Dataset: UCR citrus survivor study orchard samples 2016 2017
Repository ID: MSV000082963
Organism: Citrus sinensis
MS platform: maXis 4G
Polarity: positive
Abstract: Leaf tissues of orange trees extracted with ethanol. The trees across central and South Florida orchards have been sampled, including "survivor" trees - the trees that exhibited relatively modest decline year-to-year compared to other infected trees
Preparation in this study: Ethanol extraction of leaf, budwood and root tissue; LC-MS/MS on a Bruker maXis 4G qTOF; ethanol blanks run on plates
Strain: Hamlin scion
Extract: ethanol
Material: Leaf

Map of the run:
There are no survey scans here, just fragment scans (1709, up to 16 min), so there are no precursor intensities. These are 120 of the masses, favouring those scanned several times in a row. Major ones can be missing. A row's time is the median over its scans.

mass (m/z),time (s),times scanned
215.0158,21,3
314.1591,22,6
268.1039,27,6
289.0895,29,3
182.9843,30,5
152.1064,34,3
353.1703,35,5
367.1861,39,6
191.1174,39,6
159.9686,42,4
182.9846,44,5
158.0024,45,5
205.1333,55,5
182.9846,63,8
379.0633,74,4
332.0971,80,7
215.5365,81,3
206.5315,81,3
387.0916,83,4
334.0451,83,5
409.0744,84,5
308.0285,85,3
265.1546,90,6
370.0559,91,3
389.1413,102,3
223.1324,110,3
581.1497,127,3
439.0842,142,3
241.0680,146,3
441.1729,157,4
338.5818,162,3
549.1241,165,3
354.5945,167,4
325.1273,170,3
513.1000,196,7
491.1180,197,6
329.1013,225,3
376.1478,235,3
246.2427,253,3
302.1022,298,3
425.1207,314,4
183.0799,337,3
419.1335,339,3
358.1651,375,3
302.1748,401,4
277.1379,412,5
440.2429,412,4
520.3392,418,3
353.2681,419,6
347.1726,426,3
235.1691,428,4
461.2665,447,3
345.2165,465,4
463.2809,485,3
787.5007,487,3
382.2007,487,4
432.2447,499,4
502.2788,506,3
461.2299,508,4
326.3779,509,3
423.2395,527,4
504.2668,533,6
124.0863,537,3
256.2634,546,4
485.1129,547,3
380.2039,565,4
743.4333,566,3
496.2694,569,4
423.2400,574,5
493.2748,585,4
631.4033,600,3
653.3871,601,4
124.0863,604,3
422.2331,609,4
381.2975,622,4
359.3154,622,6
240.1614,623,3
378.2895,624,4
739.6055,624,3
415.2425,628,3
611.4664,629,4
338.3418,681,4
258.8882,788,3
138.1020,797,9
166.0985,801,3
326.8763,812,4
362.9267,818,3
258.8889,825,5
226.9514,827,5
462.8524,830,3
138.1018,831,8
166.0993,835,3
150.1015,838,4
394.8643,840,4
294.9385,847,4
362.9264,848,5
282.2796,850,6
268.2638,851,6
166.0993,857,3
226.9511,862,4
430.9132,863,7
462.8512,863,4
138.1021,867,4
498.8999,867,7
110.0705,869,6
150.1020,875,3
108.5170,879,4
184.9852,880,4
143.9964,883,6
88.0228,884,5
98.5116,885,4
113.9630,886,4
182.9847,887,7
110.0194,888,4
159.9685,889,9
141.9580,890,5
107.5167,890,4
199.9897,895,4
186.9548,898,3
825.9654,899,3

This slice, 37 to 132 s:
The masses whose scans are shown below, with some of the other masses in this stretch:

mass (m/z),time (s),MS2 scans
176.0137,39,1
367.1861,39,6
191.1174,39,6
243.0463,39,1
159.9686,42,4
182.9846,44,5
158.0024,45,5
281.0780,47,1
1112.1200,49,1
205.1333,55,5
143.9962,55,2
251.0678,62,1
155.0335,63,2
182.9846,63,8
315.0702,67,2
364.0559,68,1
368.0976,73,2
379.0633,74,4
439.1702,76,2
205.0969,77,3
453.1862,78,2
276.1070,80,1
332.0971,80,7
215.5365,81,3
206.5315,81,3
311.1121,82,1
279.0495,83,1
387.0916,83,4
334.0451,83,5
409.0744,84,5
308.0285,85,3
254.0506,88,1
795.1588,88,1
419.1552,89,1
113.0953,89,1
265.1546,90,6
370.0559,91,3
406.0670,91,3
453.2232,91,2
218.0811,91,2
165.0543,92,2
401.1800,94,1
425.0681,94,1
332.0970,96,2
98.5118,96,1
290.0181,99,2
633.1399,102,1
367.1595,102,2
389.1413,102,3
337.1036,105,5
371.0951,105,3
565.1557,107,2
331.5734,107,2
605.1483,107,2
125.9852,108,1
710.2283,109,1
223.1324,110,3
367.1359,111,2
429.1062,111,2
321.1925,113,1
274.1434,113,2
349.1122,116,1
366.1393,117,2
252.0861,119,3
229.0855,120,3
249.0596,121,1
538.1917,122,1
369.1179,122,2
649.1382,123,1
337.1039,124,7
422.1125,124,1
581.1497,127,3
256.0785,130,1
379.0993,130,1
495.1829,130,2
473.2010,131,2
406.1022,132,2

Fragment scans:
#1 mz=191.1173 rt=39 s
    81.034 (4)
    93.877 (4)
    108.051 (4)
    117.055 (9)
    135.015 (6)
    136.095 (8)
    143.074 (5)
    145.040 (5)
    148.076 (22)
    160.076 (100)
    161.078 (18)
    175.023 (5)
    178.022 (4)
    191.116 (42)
Likely formula C11H14N2O ([M+H]+, ion C11H15N2O+). Class: Indoles and derivatives. This scan alone may not settle the call.
Candidates for C11H14N2O [M+H]+, with the chance of each:
  0.22 N-Methylserotonin, CNCCc1c[nH]c2ccc(O)cc12
  0.06 Norpsilocin, CNCCc1c[nH]c2cccc(O)c12
  0.04 alline, CN1CCC2(O)c3ccccc3NC12
  0.68 something else
Annotated peaks:
  191.116: C11H15N2O+ (precursor)
  160.076: C10H10NO+ loss of CH5N
  148.076: C9H10NO+ loss of C2H5N
  81.034: C5H5O+

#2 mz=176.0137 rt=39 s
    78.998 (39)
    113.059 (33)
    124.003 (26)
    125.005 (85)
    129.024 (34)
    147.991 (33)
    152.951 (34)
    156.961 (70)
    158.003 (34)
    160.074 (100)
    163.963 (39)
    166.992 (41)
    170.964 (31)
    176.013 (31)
Neutral losses: H2O to 158.003. Formula: undetermined. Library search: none.

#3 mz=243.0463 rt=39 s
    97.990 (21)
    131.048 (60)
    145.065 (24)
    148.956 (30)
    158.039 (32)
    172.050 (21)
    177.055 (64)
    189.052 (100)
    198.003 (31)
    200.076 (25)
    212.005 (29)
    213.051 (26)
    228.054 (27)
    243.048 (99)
Neutral losses: CH5N to 212.005. Formula: undetermined. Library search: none.

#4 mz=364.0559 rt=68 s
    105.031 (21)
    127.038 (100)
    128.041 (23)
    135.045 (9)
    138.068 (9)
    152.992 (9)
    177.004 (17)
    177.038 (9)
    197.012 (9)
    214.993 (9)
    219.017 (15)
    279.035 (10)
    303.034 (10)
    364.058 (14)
Tentative formulas, best first: C16H12F2N3O3S+ 0.78. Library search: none.

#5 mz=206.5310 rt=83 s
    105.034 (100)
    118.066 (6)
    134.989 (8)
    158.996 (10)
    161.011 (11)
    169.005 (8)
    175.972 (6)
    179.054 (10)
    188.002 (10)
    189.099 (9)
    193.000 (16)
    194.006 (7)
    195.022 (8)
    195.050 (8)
Formula: undetermined. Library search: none.

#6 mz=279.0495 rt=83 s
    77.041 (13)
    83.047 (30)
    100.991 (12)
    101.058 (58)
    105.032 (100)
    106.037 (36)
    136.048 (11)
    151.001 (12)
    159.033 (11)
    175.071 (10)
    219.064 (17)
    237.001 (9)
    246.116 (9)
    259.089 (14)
Ion formula probably C13H11O7+. This scan alone may not settle the call. Some main peaks are unassigned, so the spectrum may be mixed.

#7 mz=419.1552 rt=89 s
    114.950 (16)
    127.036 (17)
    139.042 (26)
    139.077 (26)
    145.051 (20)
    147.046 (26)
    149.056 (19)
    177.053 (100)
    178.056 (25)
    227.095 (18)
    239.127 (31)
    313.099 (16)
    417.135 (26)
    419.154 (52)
Formula: undetermined. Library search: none.

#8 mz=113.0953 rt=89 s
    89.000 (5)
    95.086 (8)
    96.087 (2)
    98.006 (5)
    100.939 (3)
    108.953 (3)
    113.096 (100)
Likely formula C7H12O ([M+H]+, ion C7H13O+).

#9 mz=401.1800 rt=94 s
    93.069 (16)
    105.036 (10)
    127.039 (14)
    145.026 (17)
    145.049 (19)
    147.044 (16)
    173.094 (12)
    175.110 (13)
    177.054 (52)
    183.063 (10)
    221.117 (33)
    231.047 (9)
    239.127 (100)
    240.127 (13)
Ion formula probably C19H29O9+.
Candidates for C19H28O9 [M+H]+, with the chance of each:
  0.13 CC(=O)C=CC12OC1(C)C(=O)C(OC1OC(CO)C(O)C(O)C1O)CC2(C)C
  0.10 Hexose +, CC1=CC(=O)CC(C)(C)C1(O)C=CC(=O)COC1OC(CO)C(O)C(O)C1O
  0.77 something else
Annotated peaks:
  239.127: C13H19O4+
  221.117: C13H17O3+
  183.063: C9H11O4+
  177.054: C10H9O3+
  175.110: C12H15O+
  147.044: C9H7O2+
  145.049: C6H9O4+
  127.039: C6H7O3+
  93.069: C7H9+

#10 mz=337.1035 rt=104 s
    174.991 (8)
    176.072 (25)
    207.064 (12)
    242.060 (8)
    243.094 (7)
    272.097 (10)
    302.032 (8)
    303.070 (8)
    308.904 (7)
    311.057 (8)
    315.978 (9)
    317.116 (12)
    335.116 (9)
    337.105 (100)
Ion formula probably C18H18NaO5+. This scan alone may not settle the call.

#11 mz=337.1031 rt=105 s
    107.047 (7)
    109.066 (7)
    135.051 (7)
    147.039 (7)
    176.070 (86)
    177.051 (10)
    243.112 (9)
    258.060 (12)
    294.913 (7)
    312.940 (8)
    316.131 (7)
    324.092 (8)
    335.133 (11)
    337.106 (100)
Ion formula probably C18H18NaO5+. This scan alone may not settle the call. Some main peaks are unassigned, so the spectrum may be mixed.

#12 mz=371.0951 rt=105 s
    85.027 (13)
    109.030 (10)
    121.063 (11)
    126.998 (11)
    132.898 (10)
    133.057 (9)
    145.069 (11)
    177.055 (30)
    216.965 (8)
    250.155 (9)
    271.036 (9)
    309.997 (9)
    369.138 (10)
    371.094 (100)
Ion formula probably C14H20NaO10+.

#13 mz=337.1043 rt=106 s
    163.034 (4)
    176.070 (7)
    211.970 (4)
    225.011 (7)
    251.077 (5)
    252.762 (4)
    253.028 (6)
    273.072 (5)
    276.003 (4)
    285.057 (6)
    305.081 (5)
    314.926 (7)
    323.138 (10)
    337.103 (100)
Ion formula probably C18H18NaO5+. This scan alone may not settle the call.

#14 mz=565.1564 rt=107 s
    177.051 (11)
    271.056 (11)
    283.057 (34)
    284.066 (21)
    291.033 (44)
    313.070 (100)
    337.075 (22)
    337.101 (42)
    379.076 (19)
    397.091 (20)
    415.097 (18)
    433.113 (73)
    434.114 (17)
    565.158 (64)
Likely formula C26H28O14 ([M+H]+, ion C26H29O14+).
Candidates for C26H28O14 [M+H]+, with the chance of each:
  0.10 Isovitexin 2''-O-arabinoside, O=c1cc(-c2ccc(O)cc2)oc2cc(O)c(C3OC(CO)C(O)C(O)C3OC3OCC(O)C(O)C3O)c(O)c12
  0.06 O=c1cc(-c2ccc(O)cc2)oc2c(C3OC(CO)C(O)C(O)C3OC3OCC(O)C(O)C3O)c(O)cc(O)c12
  0.04 O=c1cc(-c2ccc(O)cc2)oc2c(C3OC(CO)C(O)C(O)C3OC3OC(CO)C(O)C3O)c(O)cc(O)c12
  0.80 something else
Annotated peaks:
  565.158: C26H29O14+ (precursor)
  433.113: C21H21O10+
  397.091: C21H17O8+
  337.075: C12H17O11+
  313.070: C17H13O6+
  291.033: C10H11O10+
  283.057: C16H11O5+

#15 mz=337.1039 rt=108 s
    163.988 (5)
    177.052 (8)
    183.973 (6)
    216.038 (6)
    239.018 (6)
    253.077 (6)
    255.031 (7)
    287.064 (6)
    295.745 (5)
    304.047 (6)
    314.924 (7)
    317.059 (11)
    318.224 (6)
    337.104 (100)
Ion formula probably C18H18NaO5+. This scan alone may not settle the call.

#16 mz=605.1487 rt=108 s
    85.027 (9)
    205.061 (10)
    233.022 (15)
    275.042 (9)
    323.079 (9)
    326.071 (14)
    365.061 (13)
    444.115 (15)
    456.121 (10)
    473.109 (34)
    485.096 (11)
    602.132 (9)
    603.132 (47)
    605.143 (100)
Ion formula probably C26H30NaO15+. This scan alone may not settle the call.
Annotated peaks:
  605.143: C26H30NaO15+ (precursor)
  485.096: C20H21O14+
  365.061: C18H14NaO7+
  323.079: C8H19O13+
  205.061: C13H10NaO+

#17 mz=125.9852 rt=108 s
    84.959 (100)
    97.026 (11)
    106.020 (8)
Likely calcium adduct ion: CaC3H4NO2+. This scan alone may not settle the call.

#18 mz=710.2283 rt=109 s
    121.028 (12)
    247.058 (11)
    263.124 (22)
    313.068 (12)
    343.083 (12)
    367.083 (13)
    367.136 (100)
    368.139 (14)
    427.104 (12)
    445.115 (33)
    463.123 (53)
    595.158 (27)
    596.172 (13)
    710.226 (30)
Tentative formulas, best first: C32H40NO17+ 0.55. Under C32H40NO17+: fragments: 596.172 C30H30NO12+, 463.123 C22H23O11+, 367.136 C18H23O8+, 367.083 C20H15O7+, 313.068 C17H13O6+, 247.058 C13H11O5+, 121.028 C7H5O2+. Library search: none.

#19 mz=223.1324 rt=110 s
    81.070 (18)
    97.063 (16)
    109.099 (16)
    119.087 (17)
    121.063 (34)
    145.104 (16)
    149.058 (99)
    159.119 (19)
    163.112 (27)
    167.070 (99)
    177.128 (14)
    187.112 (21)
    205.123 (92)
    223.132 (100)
Composition C13H19O3+; not identified further. This scan alone may not settle the call.
Annotated peaks:
  223.132: C13H19O3+ (precursor)
  205.123: C13H17O2+ loss of H2O
  187.112: C13H15O+ loss of 2 H2O
  177.128: C12H17O+ loss of CH2O2
  167.070: C9H11O3+ loss of C4H8
  163.112: C11H15O+ loss of C2H4O2
  119.087: C9H11+
  81.070: C6H9+

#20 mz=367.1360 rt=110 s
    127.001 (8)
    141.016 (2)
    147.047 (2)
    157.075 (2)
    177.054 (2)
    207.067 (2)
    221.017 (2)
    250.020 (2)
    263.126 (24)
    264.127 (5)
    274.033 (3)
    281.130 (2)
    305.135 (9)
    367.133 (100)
Ion formula probably C16H24NaO8+. This scan alone may not settle the call.
Annotated peaks:
  305.135: C15H22NaO5+ loss of CH2O3
  177.054: C10H9O3+
  141.016: C4H6NaO4+

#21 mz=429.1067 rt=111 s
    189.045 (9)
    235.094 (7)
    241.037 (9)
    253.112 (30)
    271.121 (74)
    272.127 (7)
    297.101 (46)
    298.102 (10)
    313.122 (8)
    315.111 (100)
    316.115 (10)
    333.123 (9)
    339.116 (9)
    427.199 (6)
Tentative formulas, best first: C16H21N4O8S+ 0.13. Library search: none.

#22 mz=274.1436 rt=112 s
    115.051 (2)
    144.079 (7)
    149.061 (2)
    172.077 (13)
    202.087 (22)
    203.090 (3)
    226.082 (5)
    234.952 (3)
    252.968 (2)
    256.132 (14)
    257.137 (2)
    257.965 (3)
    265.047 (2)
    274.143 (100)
Likely formula C16H19NO3 ([M+H]+, ion C16H20NO3+). Class: Quinolines and derivatives.
Candidates, with the chance of each:
  0.14 COc1c(CC2OC2(C)C)c(=O)n(C)c2ccccc12 as [M+H]+
  0.11 Edulinine, COc1c(CC(O)C(C)(C)O)c(=O)n(C)c2ccccc12 as [M+H-H2O]+
  0.11 Orijanone, COc1c(CC(=O)C(C)C)c(=O)n(C)c2ccccc12 as [M+H]+
  0.06 COc1c2c(nc3c(C)cccc13)OC(C(C)(C)O)C2 as [M+H]+ (in silico)
  0.58 something else
Annotated peaks:
  274.143: C16H20NO3+ (precursor)
  256.132: C16H18NO2+ loss of H2O
  202.087: C12H12NO2+ loss of C4H8O
  172.077: C11H10NO+

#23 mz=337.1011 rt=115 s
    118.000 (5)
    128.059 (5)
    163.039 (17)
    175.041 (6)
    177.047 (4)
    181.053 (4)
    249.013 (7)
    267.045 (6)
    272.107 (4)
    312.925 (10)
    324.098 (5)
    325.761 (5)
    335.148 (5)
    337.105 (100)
Ion formula probably C18H18NaO5+. This scan alone may not settle the call.

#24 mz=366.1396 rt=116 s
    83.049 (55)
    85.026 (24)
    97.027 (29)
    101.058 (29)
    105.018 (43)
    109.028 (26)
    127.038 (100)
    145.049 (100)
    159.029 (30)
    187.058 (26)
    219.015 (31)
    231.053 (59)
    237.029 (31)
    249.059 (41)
Ion formula probably C14H24NO10+.
Annotated peaks:
  249.059: C9H13O8+
  159.029: C6H7O5+
  145.049: C6H9O4+
  127.038: C6H7O3+
  109.028: C6H5O2+
  105.018: C3H5O4+
  101.058: C5H9O2+
  97.027: C5H5O2+
  83.049: C5H7O+

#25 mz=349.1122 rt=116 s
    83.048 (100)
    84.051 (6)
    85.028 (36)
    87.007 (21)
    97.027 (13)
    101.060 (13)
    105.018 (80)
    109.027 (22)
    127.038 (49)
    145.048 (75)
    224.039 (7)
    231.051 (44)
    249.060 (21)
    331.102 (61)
Likely formula C14H20O10 ([M+H]+, ion C14H21O10+).
Annotated peaks:
  331.102: C14H19O9+ loss of H2O
  249.060: C9H13O8+
  231.051: C9H11O7+
  127.038: C6H7O3+
  109.027: C6H5O2+
  105.018: C3H5O4+
  101.060: C5H9O2+
  87.007: C3H3O3+
  85.028: C4H5O2+
  83.048: C5H7O+

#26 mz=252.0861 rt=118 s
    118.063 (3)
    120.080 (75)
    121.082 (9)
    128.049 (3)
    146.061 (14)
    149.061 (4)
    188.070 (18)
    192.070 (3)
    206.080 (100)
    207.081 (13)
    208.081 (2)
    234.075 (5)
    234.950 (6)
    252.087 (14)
[M+H]+ of C12H13NO5, probably n-carboxyacetyl-d-phenylalanine, O=C(O)CC(=O)NC(Cc1ccccc1)C(=O)O. Class: Carboxylic acids and derivatives.
Candidates for C12H13NO5 [M+H]+, with the chance of each:
  0.73 n-carboxyacetyl-d-phenylalanine, O=C(O)CC(=O)NC(Cc1ccccc1)C(=O)O
  0.27 something else
Annotated peaks:
  252.087: C12H14NO5+ (precursor)
  234.075: C12H12NO4+ loss of H2O
  206.080: C11H12NO3+ loss of CH2O2
  188.070: C11H10NO2+ loss of CH2O2 + H2O
  146.061: C9H8NO+
  120.080: C8H10N+ phenylalanine immonium

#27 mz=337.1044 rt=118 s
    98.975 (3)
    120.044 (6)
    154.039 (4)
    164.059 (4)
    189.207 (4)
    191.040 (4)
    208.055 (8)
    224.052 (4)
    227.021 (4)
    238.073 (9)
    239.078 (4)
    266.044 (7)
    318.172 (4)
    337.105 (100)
Ion formula probably C18H18NaO5+. This scan alone may not settle the call.

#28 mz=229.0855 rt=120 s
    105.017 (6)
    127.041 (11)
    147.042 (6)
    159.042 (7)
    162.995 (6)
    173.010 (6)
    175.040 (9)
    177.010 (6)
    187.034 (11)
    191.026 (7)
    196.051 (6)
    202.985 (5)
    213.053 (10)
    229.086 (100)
Ion formula probably C14H13O3+.

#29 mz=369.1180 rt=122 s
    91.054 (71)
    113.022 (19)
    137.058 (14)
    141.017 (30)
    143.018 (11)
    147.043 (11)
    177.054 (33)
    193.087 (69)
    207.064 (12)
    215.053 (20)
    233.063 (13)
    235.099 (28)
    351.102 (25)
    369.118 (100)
Ion formula probably C17H21O9+.
Annotated peaks:
  369.118: C17H21O9+ (precursor)
  233.063: C9H13O7+
  215.053: C9H11O6+
  207.064: C11H11O4+
  193.087: C11H13O3+
  177.054: C10H9O3+
  147.043: C9H7O2+
  141.017: C6H5O4+
  113.022: C5H5O3+
  91.054: C7H7+

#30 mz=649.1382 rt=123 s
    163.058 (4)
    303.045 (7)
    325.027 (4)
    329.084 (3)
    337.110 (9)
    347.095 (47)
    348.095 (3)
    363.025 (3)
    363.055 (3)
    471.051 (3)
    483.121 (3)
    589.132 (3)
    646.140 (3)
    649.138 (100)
[M+Na]+ of C27H30O17; probably Quercetin 3-O-sophoroside, O=c1c(OC2OC(CO)C(O)C(O)C2OC2OC(CO)C(O)C(O)C2O)c(-c2ccc(O)c(O)c2)oc2cc(O)cc(O)c12 or a near isomer.
Annotated peaks:
  649.138: C27H30NaO17+ (precursor)
  471.051: C20H16NaO12+

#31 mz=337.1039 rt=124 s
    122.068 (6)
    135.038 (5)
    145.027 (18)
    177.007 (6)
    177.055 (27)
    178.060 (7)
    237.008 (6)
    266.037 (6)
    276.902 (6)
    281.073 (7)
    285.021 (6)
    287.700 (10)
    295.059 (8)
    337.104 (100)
Ion formula probably C18H18NaO5+.

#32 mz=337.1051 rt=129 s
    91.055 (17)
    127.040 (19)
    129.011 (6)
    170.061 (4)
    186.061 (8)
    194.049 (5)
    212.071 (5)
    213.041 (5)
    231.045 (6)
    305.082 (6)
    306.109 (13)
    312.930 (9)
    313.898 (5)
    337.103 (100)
Fragments with one fitting formula: 91.055 C7H7+. Formula: undetermined. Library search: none.

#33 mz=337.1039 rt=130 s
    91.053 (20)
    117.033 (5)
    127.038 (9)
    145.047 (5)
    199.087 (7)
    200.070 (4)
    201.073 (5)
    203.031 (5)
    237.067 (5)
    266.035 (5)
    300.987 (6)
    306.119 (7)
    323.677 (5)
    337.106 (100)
Ion formula probably C18H18NaO5+.

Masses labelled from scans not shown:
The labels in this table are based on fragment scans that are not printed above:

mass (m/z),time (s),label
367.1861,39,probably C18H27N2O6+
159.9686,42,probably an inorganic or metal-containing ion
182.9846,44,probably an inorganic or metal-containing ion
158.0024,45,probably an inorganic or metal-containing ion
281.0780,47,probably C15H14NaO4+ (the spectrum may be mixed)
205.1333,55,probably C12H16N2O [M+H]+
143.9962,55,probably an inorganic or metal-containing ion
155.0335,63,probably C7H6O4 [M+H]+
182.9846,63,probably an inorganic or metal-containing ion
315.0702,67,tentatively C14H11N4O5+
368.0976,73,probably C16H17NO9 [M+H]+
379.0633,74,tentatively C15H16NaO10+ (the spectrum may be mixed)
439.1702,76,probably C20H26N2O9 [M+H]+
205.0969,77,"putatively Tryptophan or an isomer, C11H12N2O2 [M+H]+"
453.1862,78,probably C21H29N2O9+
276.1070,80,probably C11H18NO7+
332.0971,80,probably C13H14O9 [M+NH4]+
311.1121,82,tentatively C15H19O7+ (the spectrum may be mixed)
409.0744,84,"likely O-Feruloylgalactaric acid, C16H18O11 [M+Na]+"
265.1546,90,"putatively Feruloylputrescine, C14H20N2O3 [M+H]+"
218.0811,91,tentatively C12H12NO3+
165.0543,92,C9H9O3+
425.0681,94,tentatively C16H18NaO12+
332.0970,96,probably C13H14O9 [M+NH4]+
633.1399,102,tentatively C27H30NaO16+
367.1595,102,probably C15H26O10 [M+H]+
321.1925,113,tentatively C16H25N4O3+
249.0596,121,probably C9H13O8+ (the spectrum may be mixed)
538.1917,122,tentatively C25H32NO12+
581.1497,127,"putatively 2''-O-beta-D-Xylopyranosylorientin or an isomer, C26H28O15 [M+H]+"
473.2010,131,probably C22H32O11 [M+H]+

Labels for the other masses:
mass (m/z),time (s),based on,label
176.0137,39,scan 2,not assigned
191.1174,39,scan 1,probably C11H14N2O [M+H]+
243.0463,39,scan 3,not assigned
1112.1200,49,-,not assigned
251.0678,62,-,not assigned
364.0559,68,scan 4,not assigned
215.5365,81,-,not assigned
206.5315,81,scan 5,not assigned
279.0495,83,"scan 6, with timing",probably [M+H-2H2O]+ of the molecule that gives 332.0971 (C13H14O9)
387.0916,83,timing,probably [M+H]+ of the molecule that gives 409.0744 (likely O-Feruloylgalactaric acid)
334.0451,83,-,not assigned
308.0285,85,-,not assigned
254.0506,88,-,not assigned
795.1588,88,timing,probably [2M+Na]+ of the molecule that gives 409.0744 (likely O-Feruloylgalactaric acid)
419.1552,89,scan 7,not assigned
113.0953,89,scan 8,probably C7H12O [M+H]+
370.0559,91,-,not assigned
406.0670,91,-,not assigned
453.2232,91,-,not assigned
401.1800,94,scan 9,tentatively C19H29O9+
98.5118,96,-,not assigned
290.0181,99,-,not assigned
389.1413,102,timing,probably [M+Na]+ of the molecule that gives 367.1595 (C15H26O10)
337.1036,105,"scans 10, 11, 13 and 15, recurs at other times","tentatively C18H18NaO5+ (perhaps background, or a peak's tail)"
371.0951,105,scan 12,tentatively C14H20NaO10+
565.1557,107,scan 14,probably C26H28O14 [M+H]+
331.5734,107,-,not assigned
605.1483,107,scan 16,tentatively C26H30NaO15+
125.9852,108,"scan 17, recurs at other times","probably a calcium adduct ion (perhaps background, or a peak's tail)"
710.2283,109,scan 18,not assigned
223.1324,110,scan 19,probably C13H19O3+
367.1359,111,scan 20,tentatively C16H24NaO8+
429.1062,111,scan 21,not assigned
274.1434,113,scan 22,probably C16H19NO3 [M+H]+
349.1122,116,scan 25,probably C14H20O10 [M+H]+
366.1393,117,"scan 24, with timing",probably [M+NH4]+ of the molecule that gives 349.1122 (C14H20O10)
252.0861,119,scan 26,"likely n-carboxyacetyl-d-phenylalanine, C12H13NO5 [M+H]+"
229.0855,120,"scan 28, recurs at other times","tentatively C14H13O3+ (perhaps background, or a peak's tail)"
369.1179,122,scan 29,tentatively C17H21O9+
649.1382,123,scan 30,"likely Quercetin 3-O-sophoroside or an isomer, C27H30O17 [M+Na]+"
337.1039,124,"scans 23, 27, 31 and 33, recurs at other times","tentatively C18H18NaO5+ (perhaps background, or a peak's tail)"
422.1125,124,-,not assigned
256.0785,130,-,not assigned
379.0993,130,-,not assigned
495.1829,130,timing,probably [M+Na]+ of the molecule that gives 473.2010 (C22H32O11)
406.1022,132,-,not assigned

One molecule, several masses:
- At 80 s, 2 masses probably come from one molecule, C13H14O9: 332.0971 [M+NH4]+ and 279.0495 [M+H-2H2O]+.
- At 84 s, 3 masses probably come from one molecule, likely O-Feruloylgalactaric acid (C16H18O11): 409.0744 [M+Na]+, 387.0916 [M+H]+ and 795.1588 [2M+Na]+.
- At 102 s, 2 masses probably come from one molecule, C15H26O10: 367.1595 [M+H]+ and 389.1413 [M+Na]+.
- At 116 s, 2 masses probably come from one molecule, C14H20O10: 349.1122 [M+H]+ and 366.1393 [M+NH4]+.
- At 131 s, 2 masses probably come from one molecule, C22H32O11: 473.2010 [M+H]+ and 495.1829 [M+Na]+.